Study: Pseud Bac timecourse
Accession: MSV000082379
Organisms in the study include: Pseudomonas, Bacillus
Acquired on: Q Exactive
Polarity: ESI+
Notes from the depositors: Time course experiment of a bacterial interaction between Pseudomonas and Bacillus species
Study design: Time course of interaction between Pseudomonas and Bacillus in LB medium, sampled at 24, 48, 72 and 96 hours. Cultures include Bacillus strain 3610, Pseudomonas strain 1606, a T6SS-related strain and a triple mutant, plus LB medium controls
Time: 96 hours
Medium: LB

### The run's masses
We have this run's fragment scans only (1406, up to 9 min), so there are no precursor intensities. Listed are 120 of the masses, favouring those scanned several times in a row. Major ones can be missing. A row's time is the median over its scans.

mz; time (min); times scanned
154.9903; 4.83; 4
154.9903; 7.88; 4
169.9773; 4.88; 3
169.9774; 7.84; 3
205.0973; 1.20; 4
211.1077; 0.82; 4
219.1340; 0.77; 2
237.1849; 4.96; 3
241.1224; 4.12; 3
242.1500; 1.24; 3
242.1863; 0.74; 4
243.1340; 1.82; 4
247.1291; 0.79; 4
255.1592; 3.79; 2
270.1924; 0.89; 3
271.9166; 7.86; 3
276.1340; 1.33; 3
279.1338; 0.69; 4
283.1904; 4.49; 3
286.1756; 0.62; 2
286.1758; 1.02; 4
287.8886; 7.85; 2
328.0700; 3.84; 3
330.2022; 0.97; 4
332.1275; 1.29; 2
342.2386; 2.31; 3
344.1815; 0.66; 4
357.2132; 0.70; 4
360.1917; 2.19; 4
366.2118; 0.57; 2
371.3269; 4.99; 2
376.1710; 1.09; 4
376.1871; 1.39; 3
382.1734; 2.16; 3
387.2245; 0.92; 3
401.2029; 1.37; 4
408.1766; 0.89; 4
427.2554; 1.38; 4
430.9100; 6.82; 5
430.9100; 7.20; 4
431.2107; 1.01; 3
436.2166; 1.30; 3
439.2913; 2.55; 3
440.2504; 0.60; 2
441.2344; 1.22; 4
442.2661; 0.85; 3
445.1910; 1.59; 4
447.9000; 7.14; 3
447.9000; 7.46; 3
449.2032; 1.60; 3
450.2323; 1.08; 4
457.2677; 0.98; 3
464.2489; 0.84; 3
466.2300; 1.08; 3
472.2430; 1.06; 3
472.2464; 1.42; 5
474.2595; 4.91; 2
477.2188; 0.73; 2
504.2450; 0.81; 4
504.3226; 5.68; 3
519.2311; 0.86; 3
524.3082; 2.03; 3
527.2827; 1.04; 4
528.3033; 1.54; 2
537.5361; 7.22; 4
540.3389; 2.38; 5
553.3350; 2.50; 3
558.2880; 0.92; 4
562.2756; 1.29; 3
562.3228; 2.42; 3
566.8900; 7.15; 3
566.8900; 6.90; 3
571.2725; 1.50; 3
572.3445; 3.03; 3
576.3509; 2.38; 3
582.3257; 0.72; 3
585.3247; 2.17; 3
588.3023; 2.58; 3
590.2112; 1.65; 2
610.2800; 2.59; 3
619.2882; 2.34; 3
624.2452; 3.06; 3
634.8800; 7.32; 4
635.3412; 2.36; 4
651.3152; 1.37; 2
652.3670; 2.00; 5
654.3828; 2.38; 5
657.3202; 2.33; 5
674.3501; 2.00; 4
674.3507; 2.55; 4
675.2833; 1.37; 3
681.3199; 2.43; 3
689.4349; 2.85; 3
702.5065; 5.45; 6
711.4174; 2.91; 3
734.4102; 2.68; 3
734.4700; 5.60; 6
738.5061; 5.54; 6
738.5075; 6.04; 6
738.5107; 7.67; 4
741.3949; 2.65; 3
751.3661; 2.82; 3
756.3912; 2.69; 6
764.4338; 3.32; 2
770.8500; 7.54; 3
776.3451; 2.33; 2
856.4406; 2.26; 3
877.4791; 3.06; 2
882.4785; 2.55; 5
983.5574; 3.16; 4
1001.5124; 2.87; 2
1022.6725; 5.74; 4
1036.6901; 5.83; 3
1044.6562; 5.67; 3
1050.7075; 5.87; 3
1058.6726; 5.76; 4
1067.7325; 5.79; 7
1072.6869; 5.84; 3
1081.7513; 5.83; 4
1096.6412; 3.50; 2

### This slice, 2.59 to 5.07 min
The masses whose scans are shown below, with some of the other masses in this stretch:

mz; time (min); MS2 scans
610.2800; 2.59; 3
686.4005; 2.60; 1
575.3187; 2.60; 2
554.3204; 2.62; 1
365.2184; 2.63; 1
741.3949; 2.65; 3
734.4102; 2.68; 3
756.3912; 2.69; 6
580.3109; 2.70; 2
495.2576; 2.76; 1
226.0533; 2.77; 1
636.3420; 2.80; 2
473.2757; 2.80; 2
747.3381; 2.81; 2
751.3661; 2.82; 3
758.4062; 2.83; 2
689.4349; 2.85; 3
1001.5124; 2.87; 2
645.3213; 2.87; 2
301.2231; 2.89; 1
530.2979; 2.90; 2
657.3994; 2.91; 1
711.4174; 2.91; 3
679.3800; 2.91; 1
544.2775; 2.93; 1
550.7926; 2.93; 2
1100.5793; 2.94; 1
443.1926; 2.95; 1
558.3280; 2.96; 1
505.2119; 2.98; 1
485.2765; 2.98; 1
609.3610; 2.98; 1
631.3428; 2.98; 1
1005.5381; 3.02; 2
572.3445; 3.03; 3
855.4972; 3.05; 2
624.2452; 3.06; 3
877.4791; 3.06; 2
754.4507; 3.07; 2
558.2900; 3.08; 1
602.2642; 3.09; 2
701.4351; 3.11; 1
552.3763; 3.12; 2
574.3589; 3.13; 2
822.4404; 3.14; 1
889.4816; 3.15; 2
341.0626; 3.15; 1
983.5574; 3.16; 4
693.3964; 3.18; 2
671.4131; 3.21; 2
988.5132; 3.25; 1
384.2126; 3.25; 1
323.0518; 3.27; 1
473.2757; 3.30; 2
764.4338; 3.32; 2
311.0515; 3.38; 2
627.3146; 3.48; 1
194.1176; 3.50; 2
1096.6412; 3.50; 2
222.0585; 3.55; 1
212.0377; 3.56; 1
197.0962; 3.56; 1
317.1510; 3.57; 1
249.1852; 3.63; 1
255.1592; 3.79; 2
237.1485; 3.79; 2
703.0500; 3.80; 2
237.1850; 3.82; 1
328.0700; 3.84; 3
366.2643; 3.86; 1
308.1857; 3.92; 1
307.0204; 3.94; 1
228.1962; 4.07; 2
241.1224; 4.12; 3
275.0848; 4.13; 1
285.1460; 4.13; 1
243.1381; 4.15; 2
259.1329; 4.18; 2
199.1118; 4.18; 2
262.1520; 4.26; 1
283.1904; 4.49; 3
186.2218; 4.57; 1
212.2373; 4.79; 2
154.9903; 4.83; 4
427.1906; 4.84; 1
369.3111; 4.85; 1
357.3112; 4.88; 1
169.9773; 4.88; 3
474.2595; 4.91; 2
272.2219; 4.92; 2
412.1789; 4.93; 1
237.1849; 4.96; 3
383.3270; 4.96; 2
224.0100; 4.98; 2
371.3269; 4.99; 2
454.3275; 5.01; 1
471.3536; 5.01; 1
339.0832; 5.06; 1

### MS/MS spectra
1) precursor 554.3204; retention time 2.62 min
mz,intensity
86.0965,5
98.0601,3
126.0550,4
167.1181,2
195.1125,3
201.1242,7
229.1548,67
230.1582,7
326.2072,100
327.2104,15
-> Likely formula C26H43N5O8 ([M+H]+, ion C26H44N5O8+).
Annotated peaks: 86.0965: C5H12N+; 201.1242: C9H17N2O3+; 229.1548: C11H21N2O3+; 326.2072: C16H28N3O4+
Chance of each structure for C26H43N5O8 [M+H]+: CCC(C)C(NC(=O)C1CCCN1C(=O)C1CCCN1C(=O)C(NC(=O)C(N)CC(=O)O)C(C)CC)C(=O)O (in silico) (8%); CCC(C)C(NC(=O)C(N)CC(=O)O)C(=O)N1CCCC1C(=O)N1CCCC1C(=O)NC(CC(C)C)C(=O)O (in silico) (3%); none of these (89%)

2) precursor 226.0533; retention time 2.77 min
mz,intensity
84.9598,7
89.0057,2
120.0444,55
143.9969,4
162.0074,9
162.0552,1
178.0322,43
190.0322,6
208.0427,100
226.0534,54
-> Likely formula C10H11NO3S ([M+H]+, ion C10H12NO3S+).
Annotated peaks: 120.0444: C7H6NO+ (loss of C3H6O2S); 178.0322: C9H8NOS+ (loss of CH4O2); 190.0322: C10H8NOS+ (loss of 2 H2O); 208.0427: C10H10NO2S+ (loss of H2O); 226.0534: C10H12NO3S+ precursor
Chance of each structure for C10H11NO3S [M+H]+: OCC1N=C(c2ccccc2O)SC1O (in silico) (5%); Oc1ccccc1C1=NC(C(O)O)CS1 (in silico) (4%); OCC1(O)CSC(c2ccccc2O)=N1 (in silico) (3%); none of these (88%)

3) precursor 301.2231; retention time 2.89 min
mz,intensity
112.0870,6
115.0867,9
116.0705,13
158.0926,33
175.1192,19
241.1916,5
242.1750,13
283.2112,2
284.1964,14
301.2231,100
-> Likely formula C14H28N4O3 ([M+H]+, ion C14H29N4O3+). Class: Carboxylic acids and derivatives.
Annotated peaks: 112.0870: C5H10N3+ (loss of C9H19NO3); 115.0867: C5H11N2O+ (loss of C9H18N2O2); 116.0705: C5H10NO2+ (loss of C9H19N3O); 158.0926: C6H12N3O2+ (loss of C8H17NO); 175.1192: C6H15N4O2+ (loss of C8H14O); 241.1916: C13H25N2O2+ (loss of CH4N2O); 242.1750: C13H24NO3+ (loss of CH5N3); 284.1964: C14H26N3O3+ (loss of NH3); 301.2231: C14H29N4O3+ precursor

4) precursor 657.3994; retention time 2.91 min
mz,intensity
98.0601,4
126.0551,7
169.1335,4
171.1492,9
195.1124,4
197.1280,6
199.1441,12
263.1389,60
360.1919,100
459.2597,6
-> [M+H]+ of C34H52N6O7; probably CC(C)C(N)C(=O)NC(C(=O)NC(C(=O)N1CCCC1C(=O)N1CCCC1C(=O)NC(Cc1ccccc1)C(=O)O)C(C)C)C(C)C or a near isomer.
Annotated peaks: 98.0601: C5H8NO+; 126.0551: C6H8NO2+; 171.1492: C9H19N2O+; 197.1280: C10H17N2O2+; 199.1441: C10H19N2O2+; 263.1389: C14H19N2O3+; 360.1919: C19H26N3O4+; 459.2597: C24H35N4O5+ (loss of C10H18N2O2)

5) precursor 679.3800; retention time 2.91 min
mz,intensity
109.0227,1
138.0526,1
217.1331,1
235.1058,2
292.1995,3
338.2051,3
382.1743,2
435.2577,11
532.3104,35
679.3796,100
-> Appears at about the same time as scan 4, and together they fit one molecule, C34H52N6O7, as [M+H]+ there and [M+Na]+ here. [M+Na]+ of C34H52N6O7; probably CC(C)C(N)C(=O)NC(C(=O)NC(C(=O)N1CCCC1C(=O)N1CCCC1C(=O)NC(Cc1ccccc1)C(=O)O)C(C)C)C(C)C or a near isomer. Class: Polypeptides.
Annotated peaks: 217.1331: C13H17N2O+; 235.1058: C10H16N2NaO3+; 292.1995: C14H27N3NaO2+; 338.2051: C15H29N3NaO4+; 382.1743: C19H25N3NaO4+; 532.3104: C25H43N5NaO6+ (loss of C9H9NO); 679.3796: C34H52N6NaO7+ precursor

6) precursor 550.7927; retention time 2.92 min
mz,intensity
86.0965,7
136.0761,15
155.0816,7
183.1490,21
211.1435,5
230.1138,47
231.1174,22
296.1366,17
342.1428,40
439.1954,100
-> Low-mass fragments fit 155.0816 C7H11N2O2+, 136.0761 C8H10NO+, 86.0965 C5H12N+. Commonly read as 136.0761 (tyrosine immonium), though other structures fit.

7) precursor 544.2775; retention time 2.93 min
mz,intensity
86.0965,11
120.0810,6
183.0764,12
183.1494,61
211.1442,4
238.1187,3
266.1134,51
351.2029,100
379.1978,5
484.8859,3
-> Likely formula C27H37N5O7 ([M+H]+, ion C27H38N5O7+).
Annotated peaks: 86.0965: C5H12N+; 120.0810: C8H10N+; 183.0764: C8H11N2O3+; 183.1494: C10H19N2O+; 266.1134: C12H16N3O4+; 351.2029: C17H27N4O4+ (loss of C10H11NO3); 379.1978: C18H27N4O5+ (loss of C9H11NO2)
Chance of each structure for C27H37N5O7 [M+H]+: CCC(C)C(NC(=O)C1CCCN1C(=O)CNC(=O)C1CCC(=O)N1)C(=O)NC(Cc1ccccc1)C(=O)O (in silico) (21%); none of these (79%)

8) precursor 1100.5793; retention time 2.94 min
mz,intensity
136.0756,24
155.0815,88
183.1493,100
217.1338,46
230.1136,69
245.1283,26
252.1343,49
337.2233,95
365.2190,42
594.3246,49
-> Tentatively CCC(C)C(NC(=O)C1CCCN1C(=O)CNC(=O)C1CCCN1C(=O)C(Cc1ccccc1)NC(=O)C1CCCN1C(=O)C(Cc1ccc(O)cc1)NC(=O)C(N)C(C)C)C(=O)N1CCCC1C(=O)NC(CC(N)=O)C(=O)O or a related isomer (C55H77N11O13, [M+H]+). Class: Carboxylic acids and derivatives.
Annotated peaks: 136.0756: C8H10NO+; 155.0815: C7H11N2O2+; 183.1493: C10H19N2O+; 217.1338: C13H17N2O+; 230.1136: C9H16N3O4+; 245.1283: C14H17N2O2+; 252.1343: C12H18N3O3+
Chance of each structure for C55H77N11O13 [M+H]+: CCC(C)C(NC(=O)C1CCCN1C(=O)CNC(=O)C1CCCN1C(=O)C(Cc1ccccc1)NC(=O)C1CCCN1C(=O)C(Cc1ccc(O)cc1)NC(=O)C(N)C(C)C)C(=O)N1CCCC1C(=O)NC(CC(N)=O)C(=O)O (20%); none of these (80%)

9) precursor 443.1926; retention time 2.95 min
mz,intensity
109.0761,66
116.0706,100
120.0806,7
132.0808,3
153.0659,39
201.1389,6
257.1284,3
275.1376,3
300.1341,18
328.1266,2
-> Likely formula C22H26N4O6 ([M+H]+, ion C22H27N4O6+). Class: Carboxylic acids and derivatives.
Annotated peaks: 109.0761: C6H9N2+; 116.0706: C5H10NO2+; 120.0806: C8H10N+; 153.0659: C7H9N2O2+; 201.1389: C13H17N2+; 300.1341: C16H18N3O3+ (loss of C6H9NO3)

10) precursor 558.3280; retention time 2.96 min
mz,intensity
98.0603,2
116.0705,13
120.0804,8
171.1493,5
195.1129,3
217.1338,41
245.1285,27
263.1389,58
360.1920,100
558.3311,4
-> Tentatively CC(C)C(N)C(=O)NC(C(=O)N1CCCC1C(=O)N1CCCC1C(=O)NC(Cc1ccccc1)C(=O)O)C(C)C or a related isomer (C29H43N5O6, [M+H]+). Class: Polypeptides.
Annotated peaks: 116.0705: C5H10NO2+; 120.0804: C8H10N+; 171.1493: C9H19N2O+; 217.1338: C13H17N2O+; 245.1285: C14H17N2O2+; 263.1389: C14H19N2O3+; 360.1920: C19H26N3O4+ (loss of C10H18N2O2); 558.3311: C29H44N5O6+ precursor
Chance of each structure for C29H43N5O6 [M+H]+: CC(C)C(N)C(=O)NC(C(=O)N1CCCC1C(=O)N1CCCC1C(=O)NC(Cc1ccccc1)C(=O)O)C(C)C (28%); none of these (72%)

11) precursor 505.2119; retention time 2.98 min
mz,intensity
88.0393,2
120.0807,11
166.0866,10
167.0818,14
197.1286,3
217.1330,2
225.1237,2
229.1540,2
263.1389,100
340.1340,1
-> The ion is C24H33N4O6S+.
Annotated peaks: 120.0807: C8H10N+; 166.0866: C9H12NO2+; 167.0818: C8H11N2O2+; 263.1389: C14H19N2O3+

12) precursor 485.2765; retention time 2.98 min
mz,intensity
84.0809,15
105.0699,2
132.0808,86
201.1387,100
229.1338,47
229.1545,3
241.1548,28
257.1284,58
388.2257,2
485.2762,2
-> The ion is C26H37N4O5+.
Annotated peaks: 84.0809: C5H10N+; 132.0808: C9H10N+; 201.1387: C13H17N2+; 229.1338: C14H17N2O+; 241.1548: C12H21N2O3+; 257.1284: C15H17N2O2+; 485.2762: C26H37N4O5+ precursor

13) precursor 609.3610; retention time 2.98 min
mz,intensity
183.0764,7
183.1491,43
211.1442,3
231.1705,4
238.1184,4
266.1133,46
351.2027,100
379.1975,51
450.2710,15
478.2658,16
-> Likely formula C29H48N6O8 ([M+H]+, ion C29H49N6O8+).
Annotated peaks: 183.0764: C8H11N2O3+; 183.1491: C10H19N2O+; 231.1705: C11H23N2O3+; 238.1184: C11H16N3O3+; 266.1133: C12H16N3O4+; 379.1975: C18H27N4O5+; 450.2710: C22H36N5O5+ (loss of C7H13NO3); 478.2658: C23H36N5O6+ (loss of C6H13NO2)

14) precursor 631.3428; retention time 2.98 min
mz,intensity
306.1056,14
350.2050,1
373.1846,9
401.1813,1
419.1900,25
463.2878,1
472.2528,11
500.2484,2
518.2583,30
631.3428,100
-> Elutes with scan 13, and together they fit one molecule, C29H48N6O8, as [M+H]+ there and [M+Na]+ here. The ion is then C29H48N6NaO8+.
Annotated peaks: 472.2528: C22H35N5NaO5+ (loss of C7H13NO3); 500.2484: C23H35N5NaO6+ (loss of C6H13NO2); 518.2583: C23H37N5NaO7+ (loss of C6H11NO); 631.3428: C29H48N6NaO8+ precursor

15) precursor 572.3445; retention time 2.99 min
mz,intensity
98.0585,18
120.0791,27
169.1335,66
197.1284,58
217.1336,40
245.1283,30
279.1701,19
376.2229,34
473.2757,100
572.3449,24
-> Tentatively CC(C)CC(NC(=O)C(Cc1ccccc1)NC(=O)C1CCCN1C(=O)C1CCCN1C(=O)C(N)C(C)C)C(=O)O or a related isomer (C30H45N5O6, [M+H]+).
Annotated peaks: 169.1335: C9H17N2O+; 197.1284: C10H17N2O2+; 217.1336: C13H17N2O+; 245.1283: C14H17N2O2+; 279.1701: C15H23N2O3+; 376.2229: C20H30N3O4+ (loss of C10H16N2O2); 473.2757: C25H37N4O5+ (loss of C5H9NO); 572.3449: C30H46N5O6+ precursor

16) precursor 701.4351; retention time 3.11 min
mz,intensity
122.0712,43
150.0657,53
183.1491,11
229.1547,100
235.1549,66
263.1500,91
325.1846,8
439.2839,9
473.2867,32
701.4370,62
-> Best ion formula, uncertain: C35H57N8O7+.
Annotated peaks: 122.0712: C6H8N3+; 150.0657: C7H8N3O+; 183.1491: C10H19N2O+; 229.1547: C11H21N2O3+; 439.2839: C28H39O4+; 473.2867: C24H37N6O4+; 701.4370: C35H57N8O7+ precursor

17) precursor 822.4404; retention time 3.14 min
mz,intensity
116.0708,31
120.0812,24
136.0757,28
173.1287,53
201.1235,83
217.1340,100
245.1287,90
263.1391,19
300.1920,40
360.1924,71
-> Likely formula C42H59N7O10 ([M+H]+, ion C42H60N7O10+). Class: Carboxylic acids and derivatives.
Annotated peaks: 116.0708: C5H10NO2+; 120.0812: C8H10N+; 136.0757: C8H10NO+; 173.1287: C8H17N2O2+; 201.1235: C9H17N2O3+; 217.1340: C13H17N2O+; 245.1287: C14H17N2O2+; 263.1391: C14H19N2O3+; 300.1920: C14H26N3O4+
Chance of each structure for C42H59N7O10 [M+H]+: CC(C)CC(NC(=O)C(N)CO)C(=O)NC(C(=O)NC(Cc1ccc(O)cc1)C(=O)N1CCCC1C(=O)NC(Cc1ccccc1)C(=O)N1CCCC1C(=O)O)C(C)C (in silico) (8%); CCC(C)C(NC(=O)C(N)CO)C(=O)NC(C(=O)NC(Cc1ccc(O)cc1)C(=O)N1CCCC1C(=O)NC(Cc1ccccc1)C(=O)N1CCCC1C(=O)O)C(C)C (in silico) (3%); none of these (89%)

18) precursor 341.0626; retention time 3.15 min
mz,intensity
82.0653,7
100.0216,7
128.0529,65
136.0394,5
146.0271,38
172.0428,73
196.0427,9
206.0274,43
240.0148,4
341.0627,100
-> Likely formula C14H16N2O4S2 ([M+H]+, ion C14H17N2O4S2+). Class: Carboxylic acids and derivatives.
Annotated peaks: 82.0653: C5H8N+; 100.0216: C4H6NS+; 128.0529: C6H10NS+; 136.0394: C7H6NO2+; 146.0271: C5H8NO2S+ (loss of C9H9NO2S); 172.0428: C7H10NO2S+ (loss of C7H7NO2S); 196.0427: C9H10NO2S+ (loss of C5H7NO2S); 206.0274: C10H8NO2S+ (loss of C4H9NO2S); 240.0148: C10H10NO2S2+ (loss of C4H7NO2); 341.0627: C14H17N2O4S2+ precursor

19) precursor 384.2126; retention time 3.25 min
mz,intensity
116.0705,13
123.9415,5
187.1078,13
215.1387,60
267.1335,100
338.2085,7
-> Likely formula C18H29N3O6 ([M+H]+, ion C18H30N3O6+).
Annotated peaks: 116.0705: C5H10NO2+; 187.1078: C8H15N2O3+ (loss of C10H15NO3); 215.1387: C10H19N2O3+ (loss of C8H11NO3); 267.1335: C13H19N2O4+ (loss of C5H11NO2); 338.2085: C17H28N3O4+ (loss of CH2O2)

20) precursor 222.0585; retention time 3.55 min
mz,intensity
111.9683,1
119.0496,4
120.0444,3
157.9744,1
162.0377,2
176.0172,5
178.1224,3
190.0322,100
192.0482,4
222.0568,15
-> The ion is C11H12NO2S+.
Annotated peaks: 119.0496: C8H7O+ (loss of C3H5NOS); 176.0172: C9H6NOS+ (loss of C2H6O); 190.0322: C10H8NOS+ (loss of CH4O); 222.0568: C11H12NO2S+ precursor

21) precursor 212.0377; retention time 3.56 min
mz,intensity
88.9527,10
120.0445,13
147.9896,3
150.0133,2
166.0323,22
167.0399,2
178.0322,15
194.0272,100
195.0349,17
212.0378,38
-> Likely formula C9H9NO3S ([M+H]+, ion C9H10NO3S+).
Annotated peaks: 120.0445: C7H6NO+ (loss of C2H4O2S); 166.0323: C8H8NOS+ (loss of CH2O2); 194.0272: C9H8NO2S+ (loss of H2O); 195.0349: C9H9NO2S+•; 212.0378: C9H10NO3S+ precursor

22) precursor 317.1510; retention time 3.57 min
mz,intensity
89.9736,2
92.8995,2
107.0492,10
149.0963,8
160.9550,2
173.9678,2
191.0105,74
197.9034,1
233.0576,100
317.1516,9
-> Likely formula C15H25O5P ([M+H]+, ion C15H26O5P+).
Annotated peaks: 107.0492: C7H7O+; 149.0963: C10H13O+ (loss of C5H13O4P); 191.0105: C6H8O5P+ (loss of C9H18); 233.0576: C9H14O5P+ (loss of C6H12); 317.1516: C15H26O5P+ precursor

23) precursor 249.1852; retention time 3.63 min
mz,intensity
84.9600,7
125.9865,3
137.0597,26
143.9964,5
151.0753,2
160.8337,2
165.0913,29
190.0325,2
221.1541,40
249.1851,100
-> The ion is C16H25O2+.
Annotated peaks: 137.0597: C8H9O2+ (loss of C8H16); 151.0753: C9H11O2+ (loss of C7H14); 165.0913: C10H13O2+ (loss of C6H12); 221.1541: C14H21O2+ (loss of C2H4); 249.1851: C16H25O2+ precursor
Chance of each structure for C16H24O2 [M+H]+: 2-hexyl-6-methoxy-4-prop-2-enylphenol, C=CCc1cc(CCCCCC)c(O)c(OC)c1 (28%); 3-hexyl-2-methoxy-4-prop-2-enylphenol, C=CCc1ccc(O)c(OC)c1CCCCCC (4%); none of these (68%)

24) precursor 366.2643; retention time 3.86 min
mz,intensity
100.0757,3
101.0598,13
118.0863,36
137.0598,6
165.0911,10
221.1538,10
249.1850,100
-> The ion is C21H36NO4+.
Annotated peaks: 101.0598: C5H9O2+; 118.0863: C5H12NO2+; 137.0598: C8H9O2+; 165.0911: C10H13O2+; 221.1538: C14H21O2+ (loss of C7H15NO2); 249.1850: C16H25O2+ (loss of C5H11NO2)

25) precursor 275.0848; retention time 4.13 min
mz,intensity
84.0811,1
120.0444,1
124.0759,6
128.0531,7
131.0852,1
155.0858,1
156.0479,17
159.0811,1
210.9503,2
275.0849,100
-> Best ion formula, uncertain: C14H15N2O2S+.
Annotated peaks: 84.0811: C5H10N+ (loss of C9H5NO2S); 120.0444: C7H6NO+ (loss of C7H9NOS); 124.0759: C7H10NO+ (loss of C7H5NOS); 128.0531: C6H10NS+ (loss of C8H5NO2); 131.0852: C10H11+ (loss of C4H4N2O2S); 156.0479: C7H10NOS+ (loss of C7H5NO); 275.0849: C14H15N2O2S+ precursor

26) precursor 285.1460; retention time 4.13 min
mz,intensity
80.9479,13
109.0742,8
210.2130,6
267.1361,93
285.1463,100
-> The ion is C16H22NaO3+. This ion alone may not settle the call.
Annotated peaks: 267.1361: C16H20NaO2+ (loss of H2O); 285.1463: C16H22NaO3+ precursor

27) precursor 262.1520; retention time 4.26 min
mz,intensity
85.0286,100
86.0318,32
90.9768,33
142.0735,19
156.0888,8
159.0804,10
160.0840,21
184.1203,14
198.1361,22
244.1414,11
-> Best ion formula, uncertain: C16H21O3+. The selected precursor is its M+1 isotope peak.

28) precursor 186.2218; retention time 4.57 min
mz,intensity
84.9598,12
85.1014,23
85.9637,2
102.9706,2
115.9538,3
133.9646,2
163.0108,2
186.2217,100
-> The ion is C12H28N+. Class: Organonitrogen compounds.
Annotated peaks: 85.1014: C6H13+ (loss of C6H15N); 186.2217: C12H28N+ precursor

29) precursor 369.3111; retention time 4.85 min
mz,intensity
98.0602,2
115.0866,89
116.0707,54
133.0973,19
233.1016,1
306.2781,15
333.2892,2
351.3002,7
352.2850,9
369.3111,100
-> Likely formula C21H40N2O3 ([M+H]+, ion C21H41N2O3+).
Annotated peaks: 115.0866: C5H11N2O+; 116.0707: C5H10NO2+; 133.0973: C5H13N2O2+; 306.2781: C20H36NO+ (loss of CH5NO2); 351.3002: C21H39N2O2+ (loss of H2O); 352.2850: C21H38NO3+ (loss of NH3); 369.3111: C21H41N2O3+ precursor

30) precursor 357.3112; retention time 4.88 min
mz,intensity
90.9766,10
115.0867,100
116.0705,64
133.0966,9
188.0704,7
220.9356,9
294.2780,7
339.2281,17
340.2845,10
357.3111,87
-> Neutral formula C20H40N2O3 ([M+H]+); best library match 2,5-diaminopentanoic acid pentadecanoic acid, SMILES CCCCCCCCCCCCCCC(=O)NC(CCCN)C(=O)O. The spectrum does not place double bonds or branches.
Annotated peaks: 115.0867: C5H11N2O+; 116.0705: C5H10NO2+; 133.0966: C5H13N2O2+; 340.2845: C20H38NO3+ (loss of NH3); 357.3111: C20H41N2O3+ precursor

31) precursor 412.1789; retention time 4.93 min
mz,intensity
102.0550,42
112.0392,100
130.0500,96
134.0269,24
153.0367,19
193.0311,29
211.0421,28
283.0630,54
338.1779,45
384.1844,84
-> The ion is C20H30NO6S+.
Annotated peaks: 102.0550: C4H8NO2+; 112.0392: C5H6NO2+; 130.0500: C5H8NO3+; 134.0269: C4H8NO2S+; 153.0367: C8H9OS+; 193.0311: C10H9O2S+; 211.0421: C10H11O3S+; 283.0630: C13H15O5S+ (loss of C7H15NO); 338.1779: C18H28NO3S+ (loss of C2H2O3); 384.1844: C19H30NO5S+ (loss of CO)

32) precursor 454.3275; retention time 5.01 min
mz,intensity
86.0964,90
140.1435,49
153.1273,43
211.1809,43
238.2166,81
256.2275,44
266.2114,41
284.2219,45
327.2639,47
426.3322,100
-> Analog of Xefoampeptide B (CCCCCCCC1CC(=O)NC(CC(C)C)C(=O)NC(CC(C)C)C(=O)NC(C(C)C)C(=O)O1); mass difference -42.0470, -C3H6. So [M+H]+ of C24H43N3O5. Treat the relationship as a lead only.
Annotated peaks: 140.1435: C9H18N+; 153.1273: C10H17O+; 211.1809: C12H23N2O+; 238.2166: C15H28NO+; 256.2275: C15H30NO2+ (loss of C9H14N2O3); 266.2114: C16H28NO2+ (loss of C8H16N2O3); 284.2219: C16H30NO3+ (loss of C8H14N2O2); 426.3322: C23H44N3O4+ (loss of CO)

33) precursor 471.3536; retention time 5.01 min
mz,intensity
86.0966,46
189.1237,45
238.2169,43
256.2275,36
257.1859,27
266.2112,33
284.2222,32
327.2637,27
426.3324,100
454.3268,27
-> Elutes with scan 32, and the two masses fit one molecule, C24H43N3O5, as [M+H]+ there and [M+NH4]+ here. So this ion is probably C24H47N4O5+.
Annotated peaks: 86.0966: C5H12N+; 189.1237: C8H17N2O3+; 238.2169: C15H28NO+; 256.2275: C15H30NO2+; 257.1859: C13H25N2O3+; 266.2112: C16H28NO2+; 284.2222: C16H30NO3+ (loss of C8H17N3O2); 327.2637: C18H35N2O3+ (loss of C6H12N2O2); 426.3324: C23H44N3O4+ (loss of CH3NO); 454.3268: C24H44N3O5+ (loss of NH3)

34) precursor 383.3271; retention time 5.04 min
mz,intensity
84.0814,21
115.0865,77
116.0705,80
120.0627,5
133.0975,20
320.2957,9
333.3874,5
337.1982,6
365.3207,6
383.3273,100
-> Likely formula C22H42N2O3 ([M+H]+, ion C22H43N2O3+). Class: Carboxylic acids and derivatives.
Annotated peaks: 84.0814: C5H10N+; 115.0865: C5H11N2O+; 116.0705: C5H10NO2+; 133.0975: C5H13N2O2+; 320.2957: C21H38NO+ (loss of CH5NO2); 383.3273: C22H43N2O3+ precursor

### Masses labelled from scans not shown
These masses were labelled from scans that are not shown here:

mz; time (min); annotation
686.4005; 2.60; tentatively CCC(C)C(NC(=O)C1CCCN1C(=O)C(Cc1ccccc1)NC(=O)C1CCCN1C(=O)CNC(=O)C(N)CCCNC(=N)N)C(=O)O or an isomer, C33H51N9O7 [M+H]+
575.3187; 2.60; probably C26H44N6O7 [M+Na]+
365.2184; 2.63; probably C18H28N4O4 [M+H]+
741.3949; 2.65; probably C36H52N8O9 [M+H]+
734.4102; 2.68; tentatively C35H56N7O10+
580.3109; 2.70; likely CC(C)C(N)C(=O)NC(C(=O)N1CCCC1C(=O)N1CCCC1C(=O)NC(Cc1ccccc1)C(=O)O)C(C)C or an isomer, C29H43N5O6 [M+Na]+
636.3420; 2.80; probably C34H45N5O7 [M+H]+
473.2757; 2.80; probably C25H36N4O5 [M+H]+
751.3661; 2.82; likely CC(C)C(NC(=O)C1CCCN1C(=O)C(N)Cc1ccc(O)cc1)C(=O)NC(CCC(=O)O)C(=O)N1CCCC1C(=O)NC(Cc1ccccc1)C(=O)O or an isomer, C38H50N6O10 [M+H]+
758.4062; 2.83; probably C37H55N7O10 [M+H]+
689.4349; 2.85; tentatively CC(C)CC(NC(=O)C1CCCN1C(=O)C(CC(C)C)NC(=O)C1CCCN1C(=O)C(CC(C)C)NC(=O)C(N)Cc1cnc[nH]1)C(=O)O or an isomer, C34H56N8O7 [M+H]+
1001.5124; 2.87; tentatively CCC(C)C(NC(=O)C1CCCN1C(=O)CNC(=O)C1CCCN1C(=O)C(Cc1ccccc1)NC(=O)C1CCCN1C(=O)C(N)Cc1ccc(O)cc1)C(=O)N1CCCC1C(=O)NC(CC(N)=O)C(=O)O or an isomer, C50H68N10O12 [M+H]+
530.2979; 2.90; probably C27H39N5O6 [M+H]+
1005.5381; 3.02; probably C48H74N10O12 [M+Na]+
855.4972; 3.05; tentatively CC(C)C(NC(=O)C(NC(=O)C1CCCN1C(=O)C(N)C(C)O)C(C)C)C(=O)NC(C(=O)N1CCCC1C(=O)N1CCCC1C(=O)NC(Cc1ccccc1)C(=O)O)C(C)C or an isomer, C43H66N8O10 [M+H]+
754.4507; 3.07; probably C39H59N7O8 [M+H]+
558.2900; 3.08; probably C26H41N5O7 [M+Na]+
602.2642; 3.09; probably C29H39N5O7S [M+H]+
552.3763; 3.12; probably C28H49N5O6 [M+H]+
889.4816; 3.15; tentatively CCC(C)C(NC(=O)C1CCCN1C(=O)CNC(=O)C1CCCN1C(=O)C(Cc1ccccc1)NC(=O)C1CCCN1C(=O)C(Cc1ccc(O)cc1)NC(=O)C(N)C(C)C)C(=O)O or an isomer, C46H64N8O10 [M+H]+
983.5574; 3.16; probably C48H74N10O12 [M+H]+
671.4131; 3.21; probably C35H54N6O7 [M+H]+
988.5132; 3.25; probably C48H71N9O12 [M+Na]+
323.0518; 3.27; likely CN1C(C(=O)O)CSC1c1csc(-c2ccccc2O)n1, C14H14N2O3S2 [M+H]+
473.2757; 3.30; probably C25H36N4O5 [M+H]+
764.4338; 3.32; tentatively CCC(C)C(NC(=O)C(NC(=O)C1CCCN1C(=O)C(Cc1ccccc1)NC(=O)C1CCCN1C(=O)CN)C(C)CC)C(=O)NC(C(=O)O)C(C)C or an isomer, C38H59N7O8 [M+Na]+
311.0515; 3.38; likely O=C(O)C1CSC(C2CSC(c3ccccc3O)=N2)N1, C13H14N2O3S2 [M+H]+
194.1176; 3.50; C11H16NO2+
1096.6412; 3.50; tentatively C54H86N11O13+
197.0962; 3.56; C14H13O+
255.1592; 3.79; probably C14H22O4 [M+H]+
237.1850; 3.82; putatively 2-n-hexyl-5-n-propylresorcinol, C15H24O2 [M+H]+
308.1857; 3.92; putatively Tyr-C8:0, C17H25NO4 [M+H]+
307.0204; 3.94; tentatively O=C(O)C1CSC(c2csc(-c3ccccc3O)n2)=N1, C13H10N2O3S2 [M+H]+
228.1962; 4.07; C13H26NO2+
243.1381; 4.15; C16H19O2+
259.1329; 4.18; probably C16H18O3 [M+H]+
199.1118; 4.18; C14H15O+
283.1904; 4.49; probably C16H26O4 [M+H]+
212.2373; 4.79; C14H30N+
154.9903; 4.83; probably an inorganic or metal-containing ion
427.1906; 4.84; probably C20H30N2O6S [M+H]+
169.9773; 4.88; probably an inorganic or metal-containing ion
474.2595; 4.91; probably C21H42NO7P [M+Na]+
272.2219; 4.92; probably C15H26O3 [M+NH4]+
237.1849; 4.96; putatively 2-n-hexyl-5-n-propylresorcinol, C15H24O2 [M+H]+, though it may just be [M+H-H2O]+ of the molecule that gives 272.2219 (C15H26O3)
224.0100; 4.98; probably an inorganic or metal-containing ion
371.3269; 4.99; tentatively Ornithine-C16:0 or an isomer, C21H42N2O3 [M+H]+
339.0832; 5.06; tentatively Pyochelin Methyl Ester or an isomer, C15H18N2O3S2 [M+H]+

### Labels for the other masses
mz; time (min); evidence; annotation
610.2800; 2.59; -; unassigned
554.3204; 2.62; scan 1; probably C26H43N5O8 [M+H]+
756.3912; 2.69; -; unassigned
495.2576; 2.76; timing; probably [M+Na]+ of the molecule that gives 473.2757 (C25H36N4O5)
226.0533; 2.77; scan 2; probably C10H11NO3S [M+H]+
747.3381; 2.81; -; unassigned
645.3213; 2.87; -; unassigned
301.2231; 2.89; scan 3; probably C14H28N4O3 [M+H]+
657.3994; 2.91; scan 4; likely CC(C)C(N)C(=O)NC(C(=O)NC(C(=O)N1CCCC1C(=O)N1CCCC1C(=O)NC(Cc1ccccc1)C(=O)O)C(C)C)C(C)C or an isomer, C34H52N6O7 [M+H]+
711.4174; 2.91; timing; probably [M+Na]+ of the molecule that gives 689.4349 (C34H56N8O7)
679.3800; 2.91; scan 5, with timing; probably [M+Na]+ of the molecule that gives 657.3994 (C34H52N6O7)
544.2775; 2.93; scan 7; probably C27H37N5O7 [M+H]+
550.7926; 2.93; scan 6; unassigned
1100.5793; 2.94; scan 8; tentatively CCC(C)C(NC(=O)C1CCCN1C(=O)CNC(=O)C1CCCN1C(=O)C(Cc1ccccc1)NC(=O)C1CCCN1C(=O)C(Cc1ccc(O)cc1)NC(=O)C(N)C(C)C)C(=O)N1CCCC1C(=O)NC(CC(N)=O)C(=O)O or an isomer, C55H77N11O13 [M+H]+
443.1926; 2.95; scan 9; probably C22H26N4O6 [M+H]+
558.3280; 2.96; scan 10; tentatively CC(C)C(N)C(=O)NC(C(=O)N1CCCC1C(=O)N1CCCC1C(=O)NC(Cc1ccccc1)C(=O)O)C(C)C or an isomer, C29H43N5O6 [M+H]+
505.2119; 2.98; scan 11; C24H33N4O6S+
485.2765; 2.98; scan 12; C26H37N4O5+
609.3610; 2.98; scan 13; probably C29H48N6O8 [M+H]+
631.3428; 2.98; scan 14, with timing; probably [M+Na]+ of the molecule that gives 609.3610 (C29H48N6O8)
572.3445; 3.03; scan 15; tentatively CC(C)CC(NC(=O)C(Cc1ccccc1)NC(=O)C1CCCN1C(=O)C1CCCN1C(=O)C(N)C(C)C)C(=O)O or an isomer, C30H45N5O6 [M+H]+
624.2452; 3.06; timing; probably [M+Na]+ of the molecule that gives 602.2642 (C29H39N5O7S)
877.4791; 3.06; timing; probably [M+Na]+ of the molecule that gives 855.4972 (C43H66N8O10)
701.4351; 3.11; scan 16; tentatively C35H57N8O7+
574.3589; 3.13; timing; probably [M+Na]+ of the molecule that gives 552.3763 (C28H49N5O6)
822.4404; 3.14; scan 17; probably C42H59N7O10 [M+H]+
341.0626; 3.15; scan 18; probably C14H16N2O4S2 [M+H]+
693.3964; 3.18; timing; probably [M+Na]+ of the molecule that gives 671.4131 (C35H54N6O7)
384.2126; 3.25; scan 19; probably C18H29N3O6 [M+H]+
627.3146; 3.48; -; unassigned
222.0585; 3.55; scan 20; C11H12NO2S+
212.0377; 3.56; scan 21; probably C9H9NO3S [M+H]+
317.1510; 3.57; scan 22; probably C15H25O5P [M+H]+
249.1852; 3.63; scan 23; C16H25O2+
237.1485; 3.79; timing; probably [M+H-H2O]+ of the molecule that gives 255.1592 (C14H22O4)
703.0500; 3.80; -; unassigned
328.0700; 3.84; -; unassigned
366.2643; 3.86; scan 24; C21H36NO4+
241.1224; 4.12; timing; probably [M+H-H2O]+ of the molecule that gives 259.1329 (C16H18O3)
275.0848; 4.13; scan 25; tentatively C14H15N2O2S+
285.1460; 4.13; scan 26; probably C16H22NaO3+
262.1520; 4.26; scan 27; perhaps an isotope peak of C16H21O3+
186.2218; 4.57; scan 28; C12H28N+
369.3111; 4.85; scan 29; probably C21H40N2O3 [M+H]+
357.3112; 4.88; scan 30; putatively 2,5-diaminopentanoic acid pentadecanoic acid or an isomer, C20H40N2O3 [M+H]+
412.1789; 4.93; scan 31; C20H30NO6S+
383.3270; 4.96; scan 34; probably C22H42N2O3 [M+H]+
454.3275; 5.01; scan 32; probably C24H43N3O5 [M+H]+
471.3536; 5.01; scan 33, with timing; probably [M+NH4]+ of the molecule that gives 454.3275 (C24H43N3O5)

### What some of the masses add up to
- At 2.80 min, 2 masses probably come from one molecule, C25H36N4O5: 473.2757 [M+H]+ and 495.2576 [M+Na]+.
- At 2.85 min, 2 masses probably come from one molecule, tentatively CC(C)CC(NC(=O)C1CCCN1C(=O)C(CC(C)C)NC(=O)C1CCCN1C(=O)C(CC(C)C)NC(=O)C(N)Cc1cnc[nH]1)C(=O)O or an isomer (C34H56N8O7): 689.4349 [M+H]+ and 711.4174 [M+Na]+.
- At 2.91 min, 2 masses probably come from one molecule, likely CC(C)C(N)C(=O)NC(C(=O)NC(C(=O)N1CCCC1C(=O)N1CCCC1C(=O)NC(Cc1ccccc1)C(=O)O)C(C)C)C(C)C or an isomer (C34H52N6O7): 657.3994 [M+H]+ and 679.3800 [M+Na]+.
- At 2.98 min, 2 masses probably come from one molecule, C29H48N6O8: 609.3610 [M+H]+ and 631.3428 [M+Na]+.
- At 3.05 min, 2 masses probably come from one molecule, tentatively CC(C)C(NC(=O)C(NC(=O)C1CCCN1C(=O)C(N)C(C)O)C(C)C)C(=O)NC(C(=O)N1CCCC1C(=O)N1CCCC1C(=O)NC(Cc1ccccc1)C(=O)O)C(C)C or an isomer (C43H66N8O10): 855.4972 [M+H]+ and 877.4791 [M+Na]+.
- At 3.09 min, 2 masses probably come from one molecule, C29H39N5O7S: 602.2642 [M+H]+ and 624.2452 [M+Na]+.
- At 3.12 min, 2 masses probably come from one molecule, C28H49N5O6: 552.3763 [M+H]+ and 574.3589 [M+Na]+.
- At 3.21 min, 2 masses probably come from one molecule, C35H54N6O7: 671.4131 [M+H]+ and 693.3964 [M+Na]+.
- At 3.79 min, 2 masses probably come from one molecule, C14H22O4: 255.1592 [M+H]+ and 237.1485 [M+H-H2O]+.
- At 4.18 min, 2 masses probably come from one molecule, C16H18O3: 259.1329 [M+H]+ and 241.1224 [M+H-H2O]+.
- At 5.01 min, 2 masses probably come from one molecule, C24H43N3O5: 454.3275 [M+H]+ and 471.3536 [M+NH4]+.